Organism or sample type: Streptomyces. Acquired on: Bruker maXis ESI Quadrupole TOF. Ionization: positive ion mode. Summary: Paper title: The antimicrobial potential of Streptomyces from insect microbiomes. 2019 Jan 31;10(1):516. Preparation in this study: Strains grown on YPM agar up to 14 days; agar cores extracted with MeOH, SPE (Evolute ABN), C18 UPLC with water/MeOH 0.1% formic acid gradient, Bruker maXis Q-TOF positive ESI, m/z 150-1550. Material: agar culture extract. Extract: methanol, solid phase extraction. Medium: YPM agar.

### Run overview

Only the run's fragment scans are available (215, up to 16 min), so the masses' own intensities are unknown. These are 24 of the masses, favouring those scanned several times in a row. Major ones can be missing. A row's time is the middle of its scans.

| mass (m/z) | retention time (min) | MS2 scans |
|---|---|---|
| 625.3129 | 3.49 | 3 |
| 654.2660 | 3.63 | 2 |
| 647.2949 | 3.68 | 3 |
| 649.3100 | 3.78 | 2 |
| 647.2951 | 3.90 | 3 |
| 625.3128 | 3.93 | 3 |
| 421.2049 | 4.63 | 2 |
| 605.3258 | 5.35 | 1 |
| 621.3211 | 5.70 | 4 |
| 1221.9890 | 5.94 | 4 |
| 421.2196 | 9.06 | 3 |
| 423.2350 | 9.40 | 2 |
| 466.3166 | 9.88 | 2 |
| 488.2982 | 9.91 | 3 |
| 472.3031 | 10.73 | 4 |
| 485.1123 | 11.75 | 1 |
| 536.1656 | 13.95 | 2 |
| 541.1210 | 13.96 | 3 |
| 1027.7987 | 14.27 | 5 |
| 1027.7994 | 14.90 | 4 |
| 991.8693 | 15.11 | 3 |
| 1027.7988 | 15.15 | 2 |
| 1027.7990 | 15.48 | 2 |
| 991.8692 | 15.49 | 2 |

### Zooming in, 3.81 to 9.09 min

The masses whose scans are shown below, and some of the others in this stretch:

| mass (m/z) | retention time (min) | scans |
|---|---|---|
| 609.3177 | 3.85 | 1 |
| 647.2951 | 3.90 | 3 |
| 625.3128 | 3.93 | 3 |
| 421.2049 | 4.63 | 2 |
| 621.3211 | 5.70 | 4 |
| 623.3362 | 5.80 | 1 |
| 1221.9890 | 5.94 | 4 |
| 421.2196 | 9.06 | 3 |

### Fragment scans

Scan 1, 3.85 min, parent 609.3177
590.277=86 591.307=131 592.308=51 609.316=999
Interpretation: Best ion formula, uncertain: C35H41N6O4+.

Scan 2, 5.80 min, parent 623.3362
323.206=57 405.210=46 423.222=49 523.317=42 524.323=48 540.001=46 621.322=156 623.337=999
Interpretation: Ion C27H48N6NaO9+, likely [M+Na]+ of C27H48N6O9; structure open. Likely class: Macrolactams.

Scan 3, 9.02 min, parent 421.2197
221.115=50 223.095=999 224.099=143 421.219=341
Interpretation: Tentatively CCC(CC1CCC(C(C)C(=O)O)O1)OC(=O)C(C)C1CCC(CC(C)=O)O1 (C21H34O7, [M+Na]+).
Structure candidates for C21H34O7 [M+Na]+, most likely first:
- CCC(CC1CCC(C(C)C(=O)O)O1)OC(=O)C(C)C1CCC(CC(C)=O)O1: 0.52
- not listed: 0.48
Annotated peaks:
- 221.115 C11H18NaO3+
- 421.219 precursor

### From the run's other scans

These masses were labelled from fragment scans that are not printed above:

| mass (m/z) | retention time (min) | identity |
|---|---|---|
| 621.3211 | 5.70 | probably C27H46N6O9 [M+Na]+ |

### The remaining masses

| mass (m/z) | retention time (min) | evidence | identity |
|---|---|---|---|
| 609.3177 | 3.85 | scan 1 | tentatively C35H41N6O4+ |
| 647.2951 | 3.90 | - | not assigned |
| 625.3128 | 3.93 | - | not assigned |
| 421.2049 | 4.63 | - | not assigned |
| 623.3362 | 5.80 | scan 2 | probably C27H48N6O9 [M+Na]+ |
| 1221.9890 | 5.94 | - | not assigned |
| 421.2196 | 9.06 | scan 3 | tentatively CCC(CC1CCC(C(C)C(=O)O)O1)OC(=O)C(C)C1CCC(CC(C)=O)O1, C21H34O7 [M+Na]+ |